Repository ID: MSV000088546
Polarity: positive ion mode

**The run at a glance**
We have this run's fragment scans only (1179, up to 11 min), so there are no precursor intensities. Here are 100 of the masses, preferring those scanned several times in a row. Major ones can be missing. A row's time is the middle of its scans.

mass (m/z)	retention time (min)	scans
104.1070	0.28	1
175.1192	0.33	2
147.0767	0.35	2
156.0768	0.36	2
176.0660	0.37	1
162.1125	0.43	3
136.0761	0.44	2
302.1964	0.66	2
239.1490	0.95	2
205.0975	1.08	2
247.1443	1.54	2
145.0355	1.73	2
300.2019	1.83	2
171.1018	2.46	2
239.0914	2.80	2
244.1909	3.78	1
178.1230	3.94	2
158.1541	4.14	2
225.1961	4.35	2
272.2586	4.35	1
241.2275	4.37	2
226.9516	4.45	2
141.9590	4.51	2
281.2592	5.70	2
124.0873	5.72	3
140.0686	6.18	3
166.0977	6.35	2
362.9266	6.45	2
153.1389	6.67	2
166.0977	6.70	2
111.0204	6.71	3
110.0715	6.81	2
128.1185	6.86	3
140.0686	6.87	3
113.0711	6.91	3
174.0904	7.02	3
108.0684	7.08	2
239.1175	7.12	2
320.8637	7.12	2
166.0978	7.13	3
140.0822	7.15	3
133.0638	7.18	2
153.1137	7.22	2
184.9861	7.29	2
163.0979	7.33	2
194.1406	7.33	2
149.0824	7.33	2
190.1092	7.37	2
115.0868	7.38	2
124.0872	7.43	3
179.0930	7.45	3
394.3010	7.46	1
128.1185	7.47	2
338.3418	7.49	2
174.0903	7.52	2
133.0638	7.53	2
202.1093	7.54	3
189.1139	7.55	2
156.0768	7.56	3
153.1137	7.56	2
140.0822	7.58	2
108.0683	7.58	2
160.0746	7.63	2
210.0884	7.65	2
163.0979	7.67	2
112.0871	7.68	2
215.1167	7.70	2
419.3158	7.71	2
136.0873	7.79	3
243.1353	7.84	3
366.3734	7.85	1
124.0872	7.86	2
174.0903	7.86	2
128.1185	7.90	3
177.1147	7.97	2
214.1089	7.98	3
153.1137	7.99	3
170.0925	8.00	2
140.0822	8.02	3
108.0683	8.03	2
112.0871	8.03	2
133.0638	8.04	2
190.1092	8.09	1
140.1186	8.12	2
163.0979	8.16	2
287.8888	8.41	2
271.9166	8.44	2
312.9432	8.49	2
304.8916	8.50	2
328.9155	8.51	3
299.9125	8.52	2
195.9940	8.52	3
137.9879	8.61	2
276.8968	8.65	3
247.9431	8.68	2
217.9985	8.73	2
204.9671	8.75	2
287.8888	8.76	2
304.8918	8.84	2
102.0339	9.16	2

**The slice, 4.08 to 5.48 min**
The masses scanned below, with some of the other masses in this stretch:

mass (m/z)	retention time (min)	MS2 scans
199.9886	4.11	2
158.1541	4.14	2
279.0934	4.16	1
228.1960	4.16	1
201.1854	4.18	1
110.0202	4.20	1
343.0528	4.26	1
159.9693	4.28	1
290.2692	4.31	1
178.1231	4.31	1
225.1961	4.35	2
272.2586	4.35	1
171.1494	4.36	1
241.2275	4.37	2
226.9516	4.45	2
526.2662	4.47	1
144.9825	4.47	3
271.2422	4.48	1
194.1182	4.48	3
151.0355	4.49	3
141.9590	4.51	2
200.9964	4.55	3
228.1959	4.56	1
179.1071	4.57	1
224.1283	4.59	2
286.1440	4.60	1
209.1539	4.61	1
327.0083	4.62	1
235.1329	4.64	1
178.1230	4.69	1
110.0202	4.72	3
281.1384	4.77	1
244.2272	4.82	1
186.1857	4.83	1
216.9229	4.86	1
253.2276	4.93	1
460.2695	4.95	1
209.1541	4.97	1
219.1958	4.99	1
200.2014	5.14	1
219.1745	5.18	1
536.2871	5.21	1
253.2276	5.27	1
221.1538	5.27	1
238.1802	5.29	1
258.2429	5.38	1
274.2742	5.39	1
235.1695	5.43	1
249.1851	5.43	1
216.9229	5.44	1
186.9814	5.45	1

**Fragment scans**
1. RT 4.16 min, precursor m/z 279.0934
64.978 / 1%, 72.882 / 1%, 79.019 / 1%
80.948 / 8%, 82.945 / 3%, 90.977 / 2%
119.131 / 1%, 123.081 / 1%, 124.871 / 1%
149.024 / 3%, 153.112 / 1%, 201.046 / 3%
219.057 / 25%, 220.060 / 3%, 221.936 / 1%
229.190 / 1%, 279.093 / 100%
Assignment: Tentative composition C18H16OP+. This scan alone may not settle the call.

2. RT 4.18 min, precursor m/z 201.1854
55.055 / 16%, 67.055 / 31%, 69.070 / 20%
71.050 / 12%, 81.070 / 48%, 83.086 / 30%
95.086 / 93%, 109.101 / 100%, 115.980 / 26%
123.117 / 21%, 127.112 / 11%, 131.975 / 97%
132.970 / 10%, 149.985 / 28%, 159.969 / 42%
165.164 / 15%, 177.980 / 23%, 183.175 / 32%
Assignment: C12H25O2+; most likely C12H24O2 as [M+H]+. No structure assigned.
Annotated peaks:
- 55.055 = C4H7+
- 67.055 = C5H7+
- 69.070 = C5H9+
- 71.050 = C4H7O+
- 81.070 = C6H9+
- 83.086 = C6H11+
- 95.086 = C7H11+
- 109.101 = C8H13+
- 123.117 = C9H15+
- 127.112 = C8H15O+ (loss of C4H10O)
- 165.164 = C12H21+ (loss of 2 H2O)
- 183.175 = C12H23O+ (loss of H2O)
Possible structures for C12H24O2 [M+H]+ (probability):
- dodec-6-ene-1,12-diol, OCCCCCC=CCCCCCO (0.13)
- something else (0.87)

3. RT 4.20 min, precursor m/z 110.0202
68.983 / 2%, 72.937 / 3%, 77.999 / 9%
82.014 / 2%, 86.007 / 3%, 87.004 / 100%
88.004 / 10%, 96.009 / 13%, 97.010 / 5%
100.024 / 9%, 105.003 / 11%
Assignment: Likely inorganic or metal-containing ion.

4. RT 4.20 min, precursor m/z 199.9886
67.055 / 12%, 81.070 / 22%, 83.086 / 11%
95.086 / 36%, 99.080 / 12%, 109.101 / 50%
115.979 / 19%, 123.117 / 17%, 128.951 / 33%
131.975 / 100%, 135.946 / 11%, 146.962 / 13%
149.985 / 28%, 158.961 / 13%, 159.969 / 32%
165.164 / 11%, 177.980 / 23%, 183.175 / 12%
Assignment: Reads as iron adduct ion (FeC5H8N2O3+).

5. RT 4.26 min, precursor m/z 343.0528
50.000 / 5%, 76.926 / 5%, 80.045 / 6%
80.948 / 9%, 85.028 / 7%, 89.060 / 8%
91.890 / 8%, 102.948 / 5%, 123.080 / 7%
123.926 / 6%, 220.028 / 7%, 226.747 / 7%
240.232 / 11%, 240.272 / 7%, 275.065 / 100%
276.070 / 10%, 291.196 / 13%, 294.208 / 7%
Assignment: Small ions: 123.080 C8H11O+, 89.060 C4H9O2+, 85.028 C4H5O2+. Ranked ion formulas (unconfirmed): C20H11N2O2S+ 0.15. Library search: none.

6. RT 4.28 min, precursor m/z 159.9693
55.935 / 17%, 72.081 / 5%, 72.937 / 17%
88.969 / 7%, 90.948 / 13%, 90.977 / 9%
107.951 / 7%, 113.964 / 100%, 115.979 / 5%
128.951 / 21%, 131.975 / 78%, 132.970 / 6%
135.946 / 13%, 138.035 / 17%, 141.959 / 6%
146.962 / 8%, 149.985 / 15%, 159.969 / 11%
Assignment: Likely inorganic or metal-containing ion.

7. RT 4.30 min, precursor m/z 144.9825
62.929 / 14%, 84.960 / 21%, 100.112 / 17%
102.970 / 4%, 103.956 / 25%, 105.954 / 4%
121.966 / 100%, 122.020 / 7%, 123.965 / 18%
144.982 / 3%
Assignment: Likely inorganic or metal-containing ion.

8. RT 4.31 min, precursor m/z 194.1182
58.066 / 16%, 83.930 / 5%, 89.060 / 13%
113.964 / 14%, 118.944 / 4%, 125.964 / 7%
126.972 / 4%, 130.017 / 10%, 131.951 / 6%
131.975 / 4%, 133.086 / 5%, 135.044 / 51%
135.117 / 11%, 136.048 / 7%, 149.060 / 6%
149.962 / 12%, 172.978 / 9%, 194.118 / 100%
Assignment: Tentative composition C11H16NO2+.
Annotated peaks:
- 58.066 = C3H8N+
- 135.044 = C8H7O2+ (loss of C3H9N)
- 135.117 = C10H15+ (loss of CHNO2)
- 149.060 = C9H9O2+ (loss of C2H7N)
- 194.118 = C11H16NO2+ precursor
Possible structures for C11H16NO2 [M]+ (probability):
- (3-carboxyphenyl)methyl-trimethylazanium, C[N+](C)(C)Cc1cccc(C(=O)O)c1 (0.47)
- (4-carboxyphenyl)methyl-trimethylazanium, C[N+](C)(C)Cc1ccc(C(=O)O)cc1 (0.05)
- something else (0.48)

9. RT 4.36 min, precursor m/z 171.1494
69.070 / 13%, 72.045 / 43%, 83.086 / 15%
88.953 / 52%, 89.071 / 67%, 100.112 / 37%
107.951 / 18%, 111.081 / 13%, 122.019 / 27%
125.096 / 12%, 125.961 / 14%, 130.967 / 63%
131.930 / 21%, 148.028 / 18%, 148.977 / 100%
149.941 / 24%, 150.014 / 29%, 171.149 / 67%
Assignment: Tentative composition C9H19N2O+. Much of the strong signal is not assigned to this ion.

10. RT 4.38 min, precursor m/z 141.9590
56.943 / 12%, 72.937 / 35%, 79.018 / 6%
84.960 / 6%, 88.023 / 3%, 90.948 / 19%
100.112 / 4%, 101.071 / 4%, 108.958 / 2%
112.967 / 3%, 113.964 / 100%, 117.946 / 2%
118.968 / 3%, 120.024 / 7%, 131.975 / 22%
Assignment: Likely inorganic or metal-containing ion.

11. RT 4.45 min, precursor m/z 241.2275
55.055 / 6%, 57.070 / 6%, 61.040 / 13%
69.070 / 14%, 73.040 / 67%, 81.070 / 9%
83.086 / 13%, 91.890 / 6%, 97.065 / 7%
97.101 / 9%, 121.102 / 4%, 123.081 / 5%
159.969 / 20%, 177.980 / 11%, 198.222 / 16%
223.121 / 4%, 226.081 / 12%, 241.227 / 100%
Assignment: C14H29N2O+; most likely C14H28N2O as [M+H]+. No structure assigned.
Annotated peaks:
- 55.055 = C4H7+
- 57.070 = C4H9+
- 69.070 = C5H9+
- 73.040 = C2H5N2O+
- 81.070 = C6H9+
- 83.086 = C6H11+
- 97.065 = C6H9O+
- 97.101 = C7H13+
- 121.102 = C9H13+
- 123.081 = C8H11O+
- 198.222 = C13H28N+ (loss of HNCO)
- 241.227 = C14H29N2O+ precursor
Possible structures for C14H28N2O [M+H]+ (probability):
- 5,5-dipentyl-1,3-diazinan-2-one, CCCCCC1(CCCCC)CNC(=O)NC1 (0.08)
- 4-undecylimidazolidin-2-one, CCCCCCCCCCCC1CNC(=O)N1 (0.08)
- something else (0.84)

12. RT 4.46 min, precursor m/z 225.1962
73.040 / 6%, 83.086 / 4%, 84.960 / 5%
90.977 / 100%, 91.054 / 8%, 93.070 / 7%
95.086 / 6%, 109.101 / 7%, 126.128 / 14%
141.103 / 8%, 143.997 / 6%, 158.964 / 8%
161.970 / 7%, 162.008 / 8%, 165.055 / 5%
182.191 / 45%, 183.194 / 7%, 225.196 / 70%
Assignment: Tentative composition C13H25N2O+. This spectrum alone may not be enough to confirm it.

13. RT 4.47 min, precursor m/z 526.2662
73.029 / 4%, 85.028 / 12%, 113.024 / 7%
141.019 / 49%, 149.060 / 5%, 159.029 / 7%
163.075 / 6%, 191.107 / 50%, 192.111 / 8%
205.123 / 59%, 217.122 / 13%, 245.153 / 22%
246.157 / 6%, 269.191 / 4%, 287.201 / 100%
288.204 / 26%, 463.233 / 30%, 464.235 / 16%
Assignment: C26H40NO10+; most likely C26H36O10 as [M+NH4]+. No structure assigned. Likely class: Prenol lipids.
Annotated peaks:
- 85.028 = C4H5O2+
- 113.024 = C5H5O3+
- 141.019 = C6H5O4+
- 149.060 = C9H9O2+
- 159.029 = C6H7O5+
- 163.075 = C10H11O2+
- 191.107 = C12H15O2+
- 205.123 = C13H17O2+
- 217.122 = C14H17O2+
- 245.153 = C16H21O2+
- 269.191 = C19H25O+
- 287.201 = C19H27O2+
- 463.233 = C25H35O8+ (loss of CH5NO2)

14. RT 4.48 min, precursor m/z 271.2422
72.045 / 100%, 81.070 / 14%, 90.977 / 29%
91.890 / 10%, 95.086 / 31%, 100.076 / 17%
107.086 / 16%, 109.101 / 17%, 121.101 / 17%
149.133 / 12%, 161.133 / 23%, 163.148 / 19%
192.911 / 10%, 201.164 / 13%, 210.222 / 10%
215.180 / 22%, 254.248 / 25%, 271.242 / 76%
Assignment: The ion is C20H31+. This scan alone may not settle the call.
Annotated peaks:
- 81.070 = C6H9+
- 95.086 = C7H11+
- 107.086 = C8H11+
- 109.101 = C8H13+
- 121.101 = C9H13+
- 149.133 = C11H17+
- 161.133 = C12H17+
- 163.148 = C12H19+
- 201.164 = C15H21+ (loss of C5H10)
- 215.180 = C16H23+ (loss of C4H8)
- 271.242 = C20H31+ precursor

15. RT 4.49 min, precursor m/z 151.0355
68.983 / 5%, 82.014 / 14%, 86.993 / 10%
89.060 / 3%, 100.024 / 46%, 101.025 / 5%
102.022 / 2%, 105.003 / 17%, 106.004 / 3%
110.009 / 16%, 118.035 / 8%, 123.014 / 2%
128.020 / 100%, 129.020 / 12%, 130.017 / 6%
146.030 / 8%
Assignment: Reads as magnesium adduct ion (MgC5H7N2O2+).

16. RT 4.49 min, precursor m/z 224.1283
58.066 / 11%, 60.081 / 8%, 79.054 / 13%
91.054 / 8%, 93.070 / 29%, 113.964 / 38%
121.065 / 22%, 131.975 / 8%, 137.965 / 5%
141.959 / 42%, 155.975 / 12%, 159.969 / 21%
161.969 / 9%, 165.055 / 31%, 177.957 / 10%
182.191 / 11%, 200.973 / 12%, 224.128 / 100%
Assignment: The ion is C12H18NO3+.

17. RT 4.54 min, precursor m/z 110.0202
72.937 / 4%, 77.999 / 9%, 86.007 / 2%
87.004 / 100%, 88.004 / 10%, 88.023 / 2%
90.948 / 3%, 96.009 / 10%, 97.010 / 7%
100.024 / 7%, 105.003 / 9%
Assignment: Likely inorganic or metal-containing ion. This scan alone may not settle the call.

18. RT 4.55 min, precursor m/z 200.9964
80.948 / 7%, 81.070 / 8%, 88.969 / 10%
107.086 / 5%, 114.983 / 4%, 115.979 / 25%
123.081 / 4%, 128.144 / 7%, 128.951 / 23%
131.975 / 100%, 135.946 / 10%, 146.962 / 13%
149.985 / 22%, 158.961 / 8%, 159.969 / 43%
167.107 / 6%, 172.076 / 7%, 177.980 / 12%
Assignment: Likely inorganic or metal-containing ion.

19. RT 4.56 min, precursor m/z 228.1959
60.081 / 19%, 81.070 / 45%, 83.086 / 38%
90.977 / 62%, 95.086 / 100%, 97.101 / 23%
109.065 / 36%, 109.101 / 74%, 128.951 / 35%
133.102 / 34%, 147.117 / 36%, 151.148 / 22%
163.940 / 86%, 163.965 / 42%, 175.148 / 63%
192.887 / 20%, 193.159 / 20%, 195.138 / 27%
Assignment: [M+H]+ of C13H25NO2; best candidate, uncertain: 1-(heptan-2-ylamino)cyclopentane-1-carboxylic acid, CCCCCC(C)NC1(C(=O)O)CCCC1.
Annotated peaks:
- 60.081 = C3H10N+
- 81.070 = C6H9+
- 83.086 = C6H11+
- 95.086 = C7H11+
- 97.101 = C7H13+
- 109.065 = C7H9O+
- 109.101 = C8H13+
- 133.102 = C10H13+
- 147.117 = C11H15+
- 151.148 = C11H19+ (loss of C2H7NO2)
- 175.148 = C13H19+ (loss of 2 H2O + NH3)
- 193.159 = C13H21O+ (loss of H2O + NH3)
Possible structures for C13H25NO2 [M+H]+ (probability):
- 1-(heptan-2-ylamino)cyclopentane-1-carboxylic acid, CCCCCC(C)NC1(C(=O)O)CCCC1 (0.51)
- something else (0.49)

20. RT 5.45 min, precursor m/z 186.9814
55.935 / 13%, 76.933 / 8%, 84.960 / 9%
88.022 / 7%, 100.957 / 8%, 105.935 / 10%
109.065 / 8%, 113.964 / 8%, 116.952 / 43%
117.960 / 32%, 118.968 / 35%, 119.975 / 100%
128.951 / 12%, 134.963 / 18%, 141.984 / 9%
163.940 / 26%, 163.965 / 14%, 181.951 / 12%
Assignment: Likely inorganic or metal-containing ion.

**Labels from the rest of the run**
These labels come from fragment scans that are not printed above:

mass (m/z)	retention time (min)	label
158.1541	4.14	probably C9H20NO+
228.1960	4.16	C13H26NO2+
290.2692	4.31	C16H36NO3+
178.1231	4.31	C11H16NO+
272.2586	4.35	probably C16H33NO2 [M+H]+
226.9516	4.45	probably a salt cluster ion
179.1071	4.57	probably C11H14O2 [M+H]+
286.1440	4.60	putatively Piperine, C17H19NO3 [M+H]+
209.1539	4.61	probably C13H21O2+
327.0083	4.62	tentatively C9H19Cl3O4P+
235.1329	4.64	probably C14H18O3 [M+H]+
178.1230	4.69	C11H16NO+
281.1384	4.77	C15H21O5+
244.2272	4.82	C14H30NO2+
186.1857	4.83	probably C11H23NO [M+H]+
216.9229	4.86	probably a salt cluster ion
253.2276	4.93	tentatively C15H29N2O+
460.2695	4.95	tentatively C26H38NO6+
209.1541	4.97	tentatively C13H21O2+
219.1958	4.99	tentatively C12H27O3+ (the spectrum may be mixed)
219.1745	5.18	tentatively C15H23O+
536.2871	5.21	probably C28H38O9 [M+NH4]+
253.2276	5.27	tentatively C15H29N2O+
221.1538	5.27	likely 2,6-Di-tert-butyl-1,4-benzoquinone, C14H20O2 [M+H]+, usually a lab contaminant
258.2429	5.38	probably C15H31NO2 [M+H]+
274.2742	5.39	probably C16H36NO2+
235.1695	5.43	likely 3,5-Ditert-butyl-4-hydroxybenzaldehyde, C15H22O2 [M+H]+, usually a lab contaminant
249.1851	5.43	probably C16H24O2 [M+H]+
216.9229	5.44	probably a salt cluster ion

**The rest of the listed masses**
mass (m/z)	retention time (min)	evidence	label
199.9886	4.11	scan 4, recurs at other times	probably an iron adduct ion (perhaps background, or a peak's tail)
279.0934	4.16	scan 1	tentatively C18H16OP+
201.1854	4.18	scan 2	probably C12H24O2 [M+H]+
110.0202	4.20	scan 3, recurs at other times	probably an inorganic or metal-containing ion (perhaps background, or a peak's tail)
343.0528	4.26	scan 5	unknown
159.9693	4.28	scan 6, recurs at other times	probably an inorganic or metal-containing ion (perhaps background, or a peak's tail)
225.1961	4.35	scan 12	tentatively C13H25N2O+
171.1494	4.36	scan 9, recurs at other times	tentatively C9H19N2O+ (the spectrum may be mixed) (perhaps background, or a peak's tail)
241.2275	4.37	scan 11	probably C14H28N2O [M+H]+
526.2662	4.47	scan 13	probably C26H36O10 [M+NH4]+
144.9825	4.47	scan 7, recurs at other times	probably an inorganic or metal-containing ion (perhaps background, or a peak's tail)
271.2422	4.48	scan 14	probably C20H31+
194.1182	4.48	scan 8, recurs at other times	tentatively C11H16NO2+ (perhaps background, or a peak's tail)
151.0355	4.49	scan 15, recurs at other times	probably a magnesium adduct ion (perhaps background, or a peak's tail)
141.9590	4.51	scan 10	probably an inorganic or metal-containing ion
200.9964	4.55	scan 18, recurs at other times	probably an inorganic or metal-containing ion (perhaps background, or a peak's tail)
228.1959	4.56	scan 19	tentatively 1-(heptan-2-ylamino)cyclopentane-1-carboxylic acid, C13H25NO2 [M+H]+
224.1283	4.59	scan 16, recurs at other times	probably C12H18NO3+ (perhaps background, or a peak's tail)
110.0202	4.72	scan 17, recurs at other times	probably an inorganic or metal-containing ion (perhaps background, or a peak's tail)
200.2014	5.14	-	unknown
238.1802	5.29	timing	probably [M+NH4]+ of the molecule that gives 221.1538 (likely 2,6-Di-tert-butyl-1,4-benzoquinone), usually a lab contaminant
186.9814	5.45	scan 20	probably an inorganic or metal-containing ion

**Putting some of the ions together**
- At 5.27 min, 2 masses probably come from one molecule, likely 2,6-Di-tert-butyl-1,4-benzoquinone (C14H20O2), usually a lab contaminant: 221.1538 [M+H]+ and 238.1802 [M+NH4]+.